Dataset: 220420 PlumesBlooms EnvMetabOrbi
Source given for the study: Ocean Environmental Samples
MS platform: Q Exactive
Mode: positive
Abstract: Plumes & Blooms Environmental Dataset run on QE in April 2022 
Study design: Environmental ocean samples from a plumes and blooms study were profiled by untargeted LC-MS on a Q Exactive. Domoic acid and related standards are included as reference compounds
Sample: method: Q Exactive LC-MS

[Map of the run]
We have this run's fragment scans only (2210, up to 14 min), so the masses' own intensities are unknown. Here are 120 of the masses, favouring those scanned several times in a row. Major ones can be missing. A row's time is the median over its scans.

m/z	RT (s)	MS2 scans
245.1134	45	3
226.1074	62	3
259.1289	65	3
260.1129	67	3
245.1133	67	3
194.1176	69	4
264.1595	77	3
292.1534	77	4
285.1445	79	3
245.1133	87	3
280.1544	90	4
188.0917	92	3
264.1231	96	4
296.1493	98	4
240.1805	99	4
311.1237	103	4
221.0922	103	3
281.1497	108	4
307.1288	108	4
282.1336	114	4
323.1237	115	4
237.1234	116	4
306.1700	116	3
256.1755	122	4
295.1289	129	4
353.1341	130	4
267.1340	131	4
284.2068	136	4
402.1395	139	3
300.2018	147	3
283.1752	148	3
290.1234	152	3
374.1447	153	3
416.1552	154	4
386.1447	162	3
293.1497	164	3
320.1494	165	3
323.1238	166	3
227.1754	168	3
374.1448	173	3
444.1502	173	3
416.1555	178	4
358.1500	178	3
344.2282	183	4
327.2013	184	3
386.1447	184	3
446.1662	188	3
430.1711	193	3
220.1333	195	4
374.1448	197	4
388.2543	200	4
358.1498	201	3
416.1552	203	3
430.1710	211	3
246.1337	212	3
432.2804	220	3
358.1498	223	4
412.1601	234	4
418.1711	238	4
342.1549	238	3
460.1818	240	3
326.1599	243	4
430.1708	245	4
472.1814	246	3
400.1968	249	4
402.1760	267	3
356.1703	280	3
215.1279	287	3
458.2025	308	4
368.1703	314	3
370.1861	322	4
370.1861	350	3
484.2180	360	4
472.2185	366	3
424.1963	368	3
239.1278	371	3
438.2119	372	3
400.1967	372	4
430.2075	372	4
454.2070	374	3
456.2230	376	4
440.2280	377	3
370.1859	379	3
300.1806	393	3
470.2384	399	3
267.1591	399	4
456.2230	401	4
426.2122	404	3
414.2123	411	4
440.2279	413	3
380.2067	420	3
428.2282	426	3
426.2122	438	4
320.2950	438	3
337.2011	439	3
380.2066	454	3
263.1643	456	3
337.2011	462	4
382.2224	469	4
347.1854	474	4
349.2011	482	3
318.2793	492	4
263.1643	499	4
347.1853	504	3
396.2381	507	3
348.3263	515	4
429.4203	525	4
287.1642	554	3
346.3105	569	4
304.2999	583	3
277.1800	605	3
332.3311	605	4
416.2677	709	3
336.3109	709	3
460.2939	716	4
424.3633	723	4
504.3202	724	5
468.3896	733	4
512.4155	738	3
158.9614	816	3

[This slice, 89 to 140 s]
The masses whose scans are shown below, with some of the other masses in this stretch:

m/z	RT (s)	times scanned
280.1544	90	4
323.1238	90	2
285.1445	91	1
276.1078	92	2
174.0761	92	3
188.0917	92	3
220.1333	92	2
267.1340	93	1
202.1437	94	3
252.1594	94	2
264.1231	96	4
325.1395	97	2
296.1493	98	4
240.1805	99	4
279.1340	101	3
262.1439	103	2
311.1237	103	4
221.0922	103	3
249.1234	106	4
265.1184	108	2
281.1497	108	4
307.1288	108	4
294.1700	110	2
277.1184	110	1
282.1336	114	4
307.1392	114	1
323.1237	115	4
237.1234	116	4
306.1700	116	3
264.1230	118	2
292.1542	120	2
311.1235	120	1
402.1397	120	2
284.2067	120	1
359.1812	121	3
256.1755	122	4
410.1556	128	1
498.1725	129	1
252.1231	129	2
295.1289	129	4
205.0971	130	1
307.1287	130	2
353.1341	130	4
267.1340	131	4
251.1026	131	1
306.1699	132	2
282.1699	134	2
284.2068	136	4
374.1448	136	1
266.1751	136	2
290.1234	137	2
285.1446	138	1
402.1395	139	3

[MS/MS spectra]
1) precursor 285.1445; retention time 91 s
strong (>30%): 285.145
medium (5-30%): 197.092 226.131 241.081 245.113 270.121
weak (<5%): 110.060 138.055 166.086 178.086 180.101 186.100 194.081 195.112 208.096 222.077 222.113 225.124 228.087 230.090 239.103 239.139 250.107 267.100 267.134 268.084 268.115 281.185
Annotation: The ion is C13H21N2O5+. Confidence 0.99. Likely class: Carboxylic acids and derivatives.
Fragment ions:
  110.060 C6H8NO+
  138.055 C7H8NO2+
  166.086 C9H12NO2+
  178.086 C10H12NO2+
  180.101 C10H14NO2+
  194.081 C10H12NO3+ loss of C3H9NO2
  195.112 C10H15N2O2+ loss of C3H6O3
  197.092 C9H13N2O3+ loss of C4H8O2
  208.096 C11H14NO3+ loss of C2H7NO2
  222.077 C11H12NO4+
  222.113 C12H16NO3+ loss of CH5NO2
  225.124 C11H17N2O3+ loss of C2H4O2
  226.131 C11H18N2O3+•
  228.087 C10H14NO5+ loss of C3H7N
  239.103 C11H15N2O4+ loss of C2H6O
  239.139 C12H19N2O3+ loss of CH2O2
  241.081 C10H13N2O5+ loss of C3H8
  245.113 C10H17N2O5+ loss of C3H4
  250.107 C13H16NO4+ loss of H2O + NH3
  267.134 C13H19N2O4+ loss of H2O
  270.121 C12H18N2O5+•
  285.145 C13H21N2O5+ (precursor)

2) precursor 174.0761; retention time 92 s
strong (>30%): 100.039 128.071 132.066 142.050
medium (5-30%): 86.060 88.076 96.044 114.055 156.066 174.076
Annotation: The ion is C7H12NO4+. Confidence 1.00.
Fragment ions:
  86.060 C4H8NO+ loss of C3H4O3
  88.076 C4H10NO+ loss of C3H2O3
  96.044 C5H6NO+ loss of C2H6O3
  100.039 C4H6NO2+ loss of C3H6O2
  114.055 C5H8NO2+ loss of C2H4O2
  128.071 C6H10NO2+ loss of CH2O2
  132.066 C5H10NO3+ loss of C2H2O
  142.050 C6H8NO3+ loss of CH4O
  156.066 C7H10NO3+ loss of H2O
  174.076 C7H12NO4+ (precursor)

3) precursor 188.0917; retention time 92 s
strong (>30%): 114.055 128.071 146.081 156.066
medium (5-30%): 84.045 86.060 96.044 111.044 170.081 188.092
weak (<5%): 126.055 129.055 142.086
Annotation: The ion is C8H14NO4+. Confidence 1.00. Likely class: Organooxygen compounds.
Fragment ions:
  84.045 C4H6NO+
  86.060 C4H8NO+
  96.044 C5H6NO+ loss of C3H8O3
  111.044 C6H7O2+ loss of C2H7NO2
  114.055 C5H8NO2+ loss of C3H6O2
  126.055 C6H8NO2+ loss of C2H6O2
  128.071 C6H10NO2+ loss of C2H4O2
  129.055 C6H9O3+ loss of C2H5NO
  142.086 C7H12NO2+ loss of CH2O2
  146.081 C6H12NO3+ loss of C2H2O
  156.066 C7H10NO3+ loss of CH4O
  170.081 C8H12NO3+ loss of H2O
  188.092 C8H14NO4+ (precursor)

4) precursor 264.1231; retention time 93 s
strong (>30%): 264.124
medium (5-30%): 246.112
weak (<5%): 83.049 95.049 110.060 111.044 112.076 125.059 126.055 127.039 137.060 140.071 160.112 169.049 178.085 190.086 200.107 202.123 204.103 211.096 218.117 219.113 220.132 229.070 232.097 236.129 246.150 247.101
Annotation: The ion is C14H18NO4+. Confidence 1.00.
Fragment ions:
  83.049 C5H7O+
  95.049 C6H7O+
  110.060 C6H8NO+
  111.044 C6H7O2+
  112.076 C6H10NO+
  125.059 C7H9O2+
  126.055 C6H8NO2+
  127.039 C6H7O3+
  137.060 C8H9O2+
  140.071 C7H10NO2+
  160.112 C11H14N+
  169.049 C8H9O4+ loss of C6H9N
  178.085 C10H12NO2+ loss of C4H6O2
  190.086 C11H12NO2+ loss of C3H6O2
  200.107 C13H14NO+ loss of CH2O2 + H2O
  202.123 C13H16NO+ loss of CH2O3
  204.103 C12H14NO2+ loss of C2H4O2
  211.096 C11H15O4+ loss of C3H3N
  218.117 C13H16NO2+ loss of CH2O2
  232.097 C13H14NO3+ loss of CH4O
  236.129 C13H18NO3+ loss of CO
  246.112 C14H16NO3+ loss of H2O
  264.124 C14H18NO4+ (precursor)

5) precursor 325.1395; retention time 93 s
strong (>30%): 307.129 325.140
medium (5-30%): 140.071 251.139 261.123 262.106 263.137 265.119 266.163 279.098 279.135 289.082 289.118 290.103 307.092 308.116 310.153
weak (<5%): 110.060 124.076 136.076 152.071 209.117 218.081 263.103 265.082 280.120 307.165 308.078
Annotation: The ion is C15H21N2O6+. Confidence 0.99.
Fragment ions:
  110.060 C6H8NO+
  124.076 C7H10NO+
  136.076 C8H10NO+
  140.071 C7H10NO2+
  152.071 C8H10NO2+
  209.117 C12H17O3+
  218.081 C12H12NO3+
  251.139 C13H19N2O3+ loss of C2H2O3
  261.123 C14H17N2O3+ loss of CH2O2 + H2O
  263.103 C13H15N2O4+ loss of C2H6O2
  265.082 C12H13N2O5+ loss of C3H8O
  265.119 C13H17N2O4+ loss of C2H4O2
  279.098 C13H15N2O5+ loss of C2H6O
  279.135 C14H19N2O4+ loss of CH2O2
  289.118 C15H17N2O4+ loss of 2 H2O
  290.103 C15H16NO5+ loss of H2O + NH3
  307.129 C15H19N2O5+ loss of H2O
  325.140 C15H21N2O6+ (precursor)

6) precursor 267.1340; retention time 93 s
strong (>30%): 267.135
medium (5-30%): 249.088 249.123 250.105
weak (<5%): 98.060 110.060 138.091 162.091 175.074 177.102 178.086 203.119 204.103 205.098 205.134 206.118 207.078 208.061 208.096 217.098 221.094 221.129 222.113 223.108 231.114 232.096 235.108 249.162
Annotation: The ion is C13H19N2O4+. Confidence 0.95.
Fragment ions:
  98.060 C5H8NO+
  110.060 C6H8NO+
  138.091 C8H12NO+
  162.091 C10H12NO+
  177.102 C10H13N2O+ loss of C3H6O3
  178.086 C10H12NO2+ loss of C3H7NO2
  203.119 C12H15N2O+ loss of CH2O2 + H2O
  204.103 C12H14NO2+ loss of CH5NO2
  205.098 C11H13N2O2+ loss of C2H6O2
  205.134 C12H17N2O+ loss of CH2O3
  206.118 C12H16NO2+ loss of CH3NO2
  208.061 C10H10NO4+ loss of C3H9N
  208.096 C11H14NO3+ loss of C2H5NO
  217.098 C12H13N2O2+
  221.129 C12H17N2O2+ loss of CH2O2
  222.113 C12H16NO3+ loss of CH3NO
  223.108 C11H15N2O3+ loss of C2H4O
  232.096 C13H14NO3+ loss of H2O + NH3
  235.108 C12H15N2O3+ loss of CH4O
  249.123 C13H17N2O3+ loss of H2O
  267.135 C13H19N2O4+ (precursor)

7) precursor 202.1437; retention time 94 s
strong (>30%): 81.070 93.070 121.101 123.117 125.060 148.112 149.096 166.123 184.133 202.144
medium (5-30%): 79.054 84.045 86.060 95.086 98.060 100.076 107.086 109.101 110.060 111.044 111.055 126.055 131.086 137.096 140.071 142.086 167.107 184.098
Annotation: C10H20NO3+; most likely C10H19NO3 as [M+H]+. No structure assigned. Confidence 0.80.
Fragment ions:
  79.054 C6H7+
  81.070 C6H9+
  84.045 C4H6NO+
  86.060 C4H8NO+
  93.070 C7H9+
  95.086 C7H11+
  98.060 C5H8NO+
  100.076 C5H10NO+
  107.086 C8H11+
  109.101 C8H13+ loss of C2H7NO3
  110.060 C6H8NO+
  111.044 C6H7O2+
  121.101 C9H13+
  123.117 C9H15+ loss of CH5NO3
  125.060 C7H9O2+
  131.086 C10H11+
  137.096 C9H13O+
  140.071 C7H10NO2+
  142.086 C7H12NO2+ loss of C3H8O
  148.112 C10H14N+ loss of 3 H2O
  149.096 C10H13O+ loss of 2 H2O + NH3
  166.123 C10H16NO+ loss of 2 H2O
  167.107 C10H15O2+ loss of H2O + NH3
  184.133 C10H18NO2+ loss of H2O
  202.144 C10H20NO3+ (precursor)

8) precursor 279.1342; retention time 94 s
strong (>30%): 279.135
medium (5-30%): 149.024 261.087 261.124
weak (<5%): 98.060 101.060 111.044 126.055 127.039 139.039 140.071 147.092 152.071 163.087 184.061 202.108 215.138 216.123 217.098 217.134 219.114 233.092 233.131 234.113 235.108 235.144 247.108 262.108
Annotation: The ion is C14H19N2O4+. Confidence 0.94.
Fragment ions:
  98.060 C5H8NO+
  101.060 C5H9O2+
  111.044 C6H7O2+
  126.055 C6H8NO2+
  127.039 C6H7O3+
  139.039 C7H7O3+
  140.071 C7H10NO2+
  147.092 C9H11N2+
  149.024 C8H5O3+
  152.071 C8H10NO2+
  163.087 C9H11N2O+
  184.061 C8H10NO4+ loss of C6H9N
  202.108 C9H16NO4+ loss of C5H3N
  217.098 C12H13N2O2+ loss of C2H6O2
  217.134 C13H17N2O+ loss of CH2O3
  233.092 C12H13N2O3+ loss of C2H6O
  234.113 C13H16NO3+ loss of CH3NO
  235.108 C12H15N2O3+ loss of C2H4O
  235.144 C13H19N2O2+ loss of CO2
  247.108 C13H15N2O3+ loss of CH4O
  261.124 C14H17N2O3+ loss of H2O
  262.108 C14H16NO4+ loss of NH3
  279.135 C14H19N2O4+ (precursor)

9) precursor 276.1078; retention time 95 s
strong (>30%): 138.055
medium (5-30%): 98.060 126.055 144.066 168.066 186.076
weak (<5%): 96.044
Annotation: The ion is C11H18NO7+. Confidence 1.00. Likely class: Organooxygen compounds.
Fragment ions:
  96.044 C5H6NO+
  98.060 C5H8NO+
  126.055 C6H8NO2+
  138.055 C7H8NO2+
  144.066 C6H10NO3+
  168.066 C8H10NO3+
  186.076 C8H12NO4+ loss of C3H6O3

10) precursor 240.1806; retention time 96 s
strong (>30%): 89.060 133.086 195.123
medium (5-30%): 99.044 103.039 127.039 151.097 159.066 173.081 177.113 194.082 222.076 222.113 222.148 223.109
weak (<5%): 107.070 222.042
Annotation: C10H26NO5+; most likely C10H22O5 as [M+NH4]+. No structure assigned. Confidence 0.90. Likely class: Organooxygen compounds.
Fragment ions:
  89.060 C4H9O2+
  99.044 C5H7O2+
  103.039 C4H7O3+
  107.070 C4H11O3+
  151.097 C6H15O4+ loss of C4H11NO
  177.113 C8H17O4+
  195.123 C8H19O5+ loss of C2H7N
Possible structures for C10H22O5 [M+NH4]+ (probability):
  3,6,9,12-Tetraoxatetradecan-1-ol, CCOCCOCCOCCOCCO: 43%
  not listed: 57%

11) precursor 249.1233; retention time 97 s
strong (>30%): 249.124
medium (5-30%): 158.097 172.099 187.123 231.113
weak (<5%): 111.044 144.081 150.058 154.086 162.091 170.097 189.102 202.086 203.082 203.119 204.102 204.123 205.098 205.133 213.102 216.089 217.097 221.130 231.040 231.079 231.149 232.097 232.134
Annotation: The ion is C13H17N2O3+. Confidence 1.00.
Fragment ions:
  111.044 C6H7O2+
  144.081 C10H10N+
  154.086 C8H12NO2+ loss of C5H5NO
  158.097 C11H12N+ loss of C2H5NO3
  162.091 C10H12NO+ loss of C3H5NO2
  170.097 C12H12N+ loss of CH5NO3
  172.099 C11H12N2+•
  187.123 C12H15N2+ loss of CH2O3
  189.102 C11H13N2O+ loss of C2H4O2
  202.086 C12H12NO2+ loss of CH5NO
  203.082 C11H11N2O2+ loss of C2H6O
  203.119 C12H15N2O+ loss of CH2O2
  204.102 C12H14NO2+ loss of CH3NO
  205.098 C11H13N2O2+ loss of C2H4O
  205.133 C12H17N2O+ loss of CO2
  213.102 C13H13N2O+ loss of 2 H2O
  217.097 C12H13N2O2+ loss of CH4O
  221.130 C12H17N2O2+ loss of CO
  231.113 C13H15N2O2+ loss of H2O
  232.097 C13H14NO3+ loss of NH3
  249.124 C13H17N2O3+ (precursor)

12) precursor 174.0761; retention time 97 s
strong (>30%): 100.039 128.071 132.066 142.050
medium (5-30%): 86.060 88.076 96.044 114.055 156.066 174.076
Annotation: C7H12NO4+; most likely C7H11NO4 as [M+H]+. No structure assigned. Confidence 0.99. Likely class: Carboxylic acids and derivatives.
Fragment ions:
  86.060 C4H8NO+ loss of C3H4O3
  88.076 C4H10NO+ loss of C3H2O3
  96.044 C5H6NO+ loss of C2H6O3
  100.039 C4H6NO2+ loss of C3H6O2
  114.055 C5H8NO2+ loss of C2H4O2
  128.071 C6H10NO2+ loss of CH2O2
  132.066 C5H10NO3+ loss of C2H2O
  142.050 C6H8NO3+ loss of CH4O
  156.066 C7H10NO3+ loss of H2O
  174.076 C7H12NO4+ (precursor)

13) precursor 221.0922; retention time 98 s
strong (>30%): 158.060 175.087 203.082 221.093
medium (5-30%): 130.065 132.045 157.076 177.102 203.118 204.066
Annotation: The ion is C11H13N2O3+. Confidence 1.00.
Fragment ions:
  130.065 C9H8N+ loss of C2H5NO3
  132.045 C8H6NO+ loss of C3H7NO2
  157.076 C10H9N2+ loss of CH2O2 + H2O
  158.060 C10H8NO+ loss of CH5NO2
  175.087 C10H11N2O+ loss of CH2O2
  177.102 C10H13N2O+ loss of CO2
  203.082 C11H11N2O2+ loss of H2O
  204.066 C11H10NO3+ loss of NH3
  221.093 C11H13N2O3+ (precursor)

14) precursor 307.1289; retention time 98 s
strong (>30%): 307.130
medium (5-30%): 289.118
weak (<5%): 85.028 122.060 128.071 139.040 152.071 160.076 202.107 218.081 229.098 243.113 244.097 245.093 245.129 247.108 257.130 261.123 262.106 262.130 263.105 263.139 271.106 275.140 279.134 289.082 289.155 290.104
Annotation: The ion is C15H19N2O5+. Confidence 1.00.
Fragment ions:
  85.028 C4H5O2+
  122.060 C7H8NO+
  128.071 C6H10NO2+
  139.040 C7H7O3+
  152.071 C8H10NO2+
  160.076 C10H10NO+
  202.107 C9H16NO4+
  218.081 C12H12NO3+ loss of C3H7NO2
  229.098 C13H13N2O2+ loss of C2H6O3
  243.113 C14H15N2O2+ loss of CH2O2 + H2O
  244.097 C14H14NO3+ loss of CH5NO2
  245.093 C13H13N2O3+ loss of C2H6O2
  245.129 C14H17N2O2+ loss of CH2O3
  247.108 C13H15N2O3+ loss of C2H4O2
  261.123 C14H17N2O3+ loss of CH2O2
  263.139 C14H19N2O3+ loss of CO2
  279.134 C14H19N2O4+ loss of CO
  289.118 C15H17N2O4+ loss of H2O
  307.130 C15H19N2O5+ (precursor)

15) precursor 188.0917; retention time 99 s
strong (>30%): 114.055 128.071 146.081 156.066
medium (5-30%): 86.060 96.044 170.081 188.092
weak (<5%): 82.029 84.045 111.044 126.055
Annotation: The ion is C8H14NO4+. Confidence 1.00. Likely class: Organooxygen compounds.
Fragment ions:
  82.029 C4H4NO+
  84.045 C4H6NO+
  86.060 C4H8NO+
  96.044 C5H6NO+ loss of C3H8O3
  111.044 C6H7O2+ loss of C2H7NO2
  114.055 C5H8NO2+ loss of C3H6O2
  126.055 C6H8NO2+ loss of C2H6O2
  128.071 C6H10NO2+ loss of C2H4O2
  146.081 C6H12NO3+ loss of C2H2O
  156.066 C7H10NO3+ loss of CH4O
  170.081 C8H12NO3+ loss of H2O
  188.092 C8H14NO4+ (precursor)

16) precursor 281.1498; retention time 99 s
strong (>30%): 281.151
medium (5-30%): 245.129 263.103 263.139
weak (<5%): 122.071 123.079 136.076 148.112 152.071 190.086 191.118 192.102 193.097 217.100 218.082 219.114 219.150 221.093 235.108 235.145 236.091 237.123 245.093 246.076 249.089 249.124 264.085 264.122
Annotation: The ion is C14H21N2O4+. Confidence 0.95.
Fragment ions:
  136.076 C8H10NO+
  148.112 C10H14N+
  152.071 C8H10NO2+
  190.086 C11H12NO2+ loss of C3H9NO2
  191.118 C11H15N2O+ loss of C3H6O3
  192.102 C11H14NO2+ loss of C3H7NO2
  193.097 C10H13N2O2+ loss of C4H8O2
  218.082 C12H12NO3+
  219.150 C13H19N2O+ loss of CH2O3
  235.108 C12H15N2O3+ loss of C2H6O
  237.123 C12H17N2O3+ loss of C2H4O
  245.129 C14H17N2O2+ loss of 2 H2O
  249.124 C13H17N2O3+ loss of CH4O
  263.139 C14H19N2O3+ loss of H2O
  281.151 C14H21N2O4+ (precursor)

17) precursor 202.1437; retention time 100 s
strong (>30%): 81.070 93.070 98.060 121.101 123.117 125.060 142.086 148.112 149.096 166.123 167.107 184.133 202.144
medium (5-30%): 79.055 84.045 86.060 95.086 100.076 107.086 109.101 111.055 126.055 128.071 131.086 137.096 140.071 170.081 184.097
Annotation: C10H20NO3+; most likely C10H19NO3 as [M+H]+. No structure assigned. Confidence 0.88.
Fragment ions:
  79.055 C6H7+
  81.070 C6H9+
  84.045 C4H6NO+
  86.060 C4H8NO+
  93.070 C7H9+
  95.086 C7H11+
  98.060 C5H8NO+
  100.076 C5H10NO+
  107.086 C8H11+
  109.101 C8H13+ loss of C2H7NO3
  121.101 C9H13+
  123.117 C9H15+ loss of CH5NO3
  125.060 C7H9O2+
  128.071 C6H10NO2+ loss of C4H10O
  131.086 C10H11+
  137.096 C9H13O+
  140.071 C7H10NO2+
  142.086 C7H12NO2+ loss of C3H8O
  148.112 C10H14N+ loss of 3 H2O
  149.096 C10H13O+ loss of 2 H2O + NH3
  166.123 C10H16NO+ loss of 2 H2O
  167.107 C10H15O2+ loss of H2O + NH3
  184.133 C10H18NO2+ loss of H2O
  202.144 C10H20NO3+ (precursor)

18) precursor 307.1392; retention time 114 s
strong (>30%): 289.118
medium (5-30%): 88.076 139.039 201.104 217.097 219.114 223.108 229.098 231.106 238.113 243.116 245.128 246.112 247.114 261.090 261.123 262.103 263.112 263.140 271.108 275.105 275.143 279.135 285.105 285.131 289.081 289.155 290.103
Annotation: Small ions: 88.076 C4H10NO+. No confident formula. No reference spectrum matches.

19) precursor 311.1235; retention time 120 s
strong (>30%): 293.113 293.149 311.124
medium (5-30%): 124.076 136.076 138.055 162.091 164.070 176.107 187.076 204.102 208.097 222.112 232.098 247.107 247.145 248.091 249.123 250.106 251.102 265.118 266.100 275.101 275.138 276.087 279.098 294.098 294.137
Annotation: C14H19N2O6+; most likely C14H18N2O6 as [M+H]+. No structure assigned. Confidence 0.86.
Fragment ions:
  124.076 C7H10NO+
  136.076 C8H10NO+
  138.055 C7H8NO2+
  162.091 C10H12NO+
  164.070 C9H10NO2+
  176.107 C11H14NO+
  187.076 C12H11O2+
  204.102 C12H14NO2+
  208.097 C11H14NO3+
  222.112 C12H16NO3+ loss of C2H3NO3
  232.098 C13H14NO3+ loss of CH5NO3
  248.091 C13H14NO4+ loss of CH5NO2
  249.123 C13H17N2O3+ loss of CH2O3
  251.102 C12H15N2O4+ loss of C2H4O2
  265.118 C13H17N2O4+ loss of CH2O2
  276.087 C14H14NO5+ loss of H2O + NH3
  279.098 C13H15N2O5+ loss of CH4O
  293.113 C14H17N2O5+ loss of H2O
  294.098 C14H16NO6+ loss of NH3
  311.124 C14H19N2O6+ (precursor)

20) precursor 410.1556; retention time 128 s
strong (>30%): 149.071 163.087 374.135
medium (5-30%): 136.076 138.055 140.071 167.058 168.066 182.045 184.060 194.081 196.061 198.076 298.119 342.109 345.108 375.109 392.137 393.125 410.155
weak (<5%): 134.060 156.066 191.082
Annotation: C18H24N3O8+; most likely C18H23N3O8 as [M+H]+. No structure assigned. Confidence 0.70.
Fragment ions:
  134.060 C8H8NO+
  136.076 C8H10NO+
  138.055 C7H8NO2+
  140.071 C7H10NO2+
  149.071 C8H9N2O+
  156.066 C7H10NO3+
  163.087 C9H11N2O+
  168.066 C8H10NO3+
  182.045 C8H8NO4+
  184.060 C8H10NO4+
  191.082 C10H11N2O2+
  194.081 C10H12NO3+
  196.061 C9H10NO4+
  198.076 C9H12NO4+
  298.119 C16H16N3O3+
  342.109 C17H16N3O5+
  345.108 C17H17N2O6+
  374.135 C18H20N3O6+ loss of 2 H2O
  410.155 C18H24N3O8+ (precursor)

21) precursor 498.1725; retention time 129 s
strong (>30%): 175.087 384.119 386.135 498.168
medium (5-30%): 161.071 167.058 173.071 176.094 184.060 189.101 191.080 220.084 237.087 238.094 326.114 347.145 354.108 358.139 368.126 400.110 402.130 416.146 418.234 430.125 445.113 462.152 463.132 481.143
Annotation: Reads as calcium adduct ion (CaC17H34N2O12+). Confidence 0.53.

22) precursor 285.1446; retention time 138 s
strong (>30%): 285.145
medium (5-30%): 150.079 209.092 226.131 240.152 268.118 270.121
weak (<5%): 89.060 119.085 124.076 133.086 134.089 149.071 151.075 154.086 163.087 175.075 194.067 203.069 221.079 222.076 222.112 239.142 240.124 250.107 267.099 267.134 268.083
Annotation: Tentatively Palythene, CC=CNC1=C(OC)C(=NCC(=O)O)CC(O)(CO)C1 or a related isomer (C13H20N2O5, [M+H]+). Confidence 0.54. Likely class: Carboxylic acids and derivatives.
Fragment ions:
  89.060 C4H9O2+
  119.085 C9H11+
  124.076 C7H10NO+
  133.086 C6H13O3+
  149.071 C8H9N2O+
  150.079 C8H10N2O+•
  151.075 C9H11O2+
  154.086 C8H12NO2+
  163.087 C9H11N2O+
  175.075 C11H11O2+
  209.092 C10H13N2O3+ loss of C3H8O2
  222.076 C11H12NO4+
  222.112 C12H16NO3+ loss of CH5NO2
  226.131 C11H18N2O3+•
  240.124 C12H18NO4+ loss of CH3NO
  250.107 C13H16NO4+ loss of H2O + NH3
  267.134 C13H19N2O4+ loss of H2O
  268.118 C13H18NO5+ loss of NH3
  270.121 C12H18N2O5+•
  285.145 C13H21N2O5+ (precursor)
Possible structures for C13H20N2O5 [M+H]+ (probability):
  Palythene, CC=CNC1=C(OC)C(=NCC(=O)O)CC(O)(CO)C1: 28%
  not listed: 72%

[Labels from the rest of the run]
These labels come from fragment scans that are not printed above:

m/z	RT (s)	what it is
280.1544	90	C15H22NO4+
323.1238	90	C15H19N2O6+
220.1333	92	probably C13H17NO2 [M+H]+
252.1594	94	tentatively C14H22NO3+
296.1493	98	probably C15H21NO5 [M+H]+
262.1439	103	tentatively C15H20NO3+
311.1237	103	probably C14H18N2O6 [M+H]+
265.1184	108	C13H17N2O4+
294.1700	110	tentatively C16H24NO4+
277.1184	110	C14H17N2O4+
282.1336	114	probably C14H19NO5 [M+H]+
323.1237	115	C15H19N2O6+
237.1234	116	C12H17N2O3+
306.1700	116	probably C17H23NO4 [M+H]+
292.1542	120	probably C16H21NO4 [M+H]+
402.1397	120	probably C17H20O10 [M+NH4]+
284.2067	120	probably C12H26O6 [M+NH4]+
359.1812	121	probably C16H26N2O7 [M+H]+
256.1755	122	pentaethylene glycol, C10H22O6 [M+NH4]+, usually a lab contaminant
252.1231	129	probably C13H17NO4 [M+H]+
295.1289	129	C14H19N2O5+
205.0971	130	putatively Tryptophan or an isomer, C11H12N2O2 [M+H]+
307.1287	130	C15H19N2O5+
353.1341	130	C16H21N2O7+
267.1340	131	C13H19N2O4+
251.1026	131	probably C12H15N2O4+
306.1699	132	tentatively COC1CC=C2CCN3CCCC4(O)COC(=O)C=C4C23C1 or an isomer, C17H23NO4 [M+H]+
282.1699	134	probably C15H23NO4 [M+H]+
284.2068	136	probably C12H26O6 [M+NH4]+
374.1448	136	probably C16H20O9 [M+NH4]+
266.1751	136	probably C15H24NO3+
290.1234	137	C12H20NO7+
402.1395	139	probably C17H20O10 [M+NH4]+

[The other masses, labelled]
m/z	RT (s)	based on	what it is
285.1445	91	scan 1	C13H21N2O5+
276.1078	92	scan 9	C11H18NO7+
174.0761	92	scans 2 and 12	probably C7H11NO4 [M+H]+
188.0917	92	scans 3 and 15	C8H14NO4+
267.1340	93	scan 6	C13H19N2O4+
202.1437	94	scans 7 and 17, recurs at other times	probably C10H19NO3 [M+H]+ (perhaps background, or a peak's tail)
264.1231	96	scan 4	C14H18NO4+
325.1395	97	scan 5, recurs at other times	C15H21N2O6+ (perhaps background, or a peak's tail)
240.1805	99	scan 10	probably C10H22O5 [M+NH4]+
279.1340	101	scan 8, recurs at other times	C14H19N2O4+ (perhaps background, or a peak's tail)
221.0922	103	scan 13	C11H13N2O3+
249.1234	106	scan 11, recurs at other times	C13H17N2O3+ (perhaps background, or a peak's tail)
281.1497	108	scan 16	C14H21N2O4+
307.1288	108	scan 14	C15H19N2O5+
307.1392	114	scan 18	no label
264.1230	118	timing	probably [M+H-H2O]+ of the molecule that gives 282.1336 (C14H19NO5)
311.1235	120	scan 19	probably C14H18N2O6 [M+H]+
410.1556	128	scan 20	probably C18H23N3O8 [M+H]+
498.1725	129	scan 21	probably a calcium adduct ion
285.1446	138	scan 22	tentatively Palythene or an isomer, C13H20N2O5 [M+H]+

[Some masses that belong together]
- At 114 s, 2 masses probably come from one molecule, C14H19NO5: 282.1336 [M+H]+ and 264.1230 [M+H-H2O]+.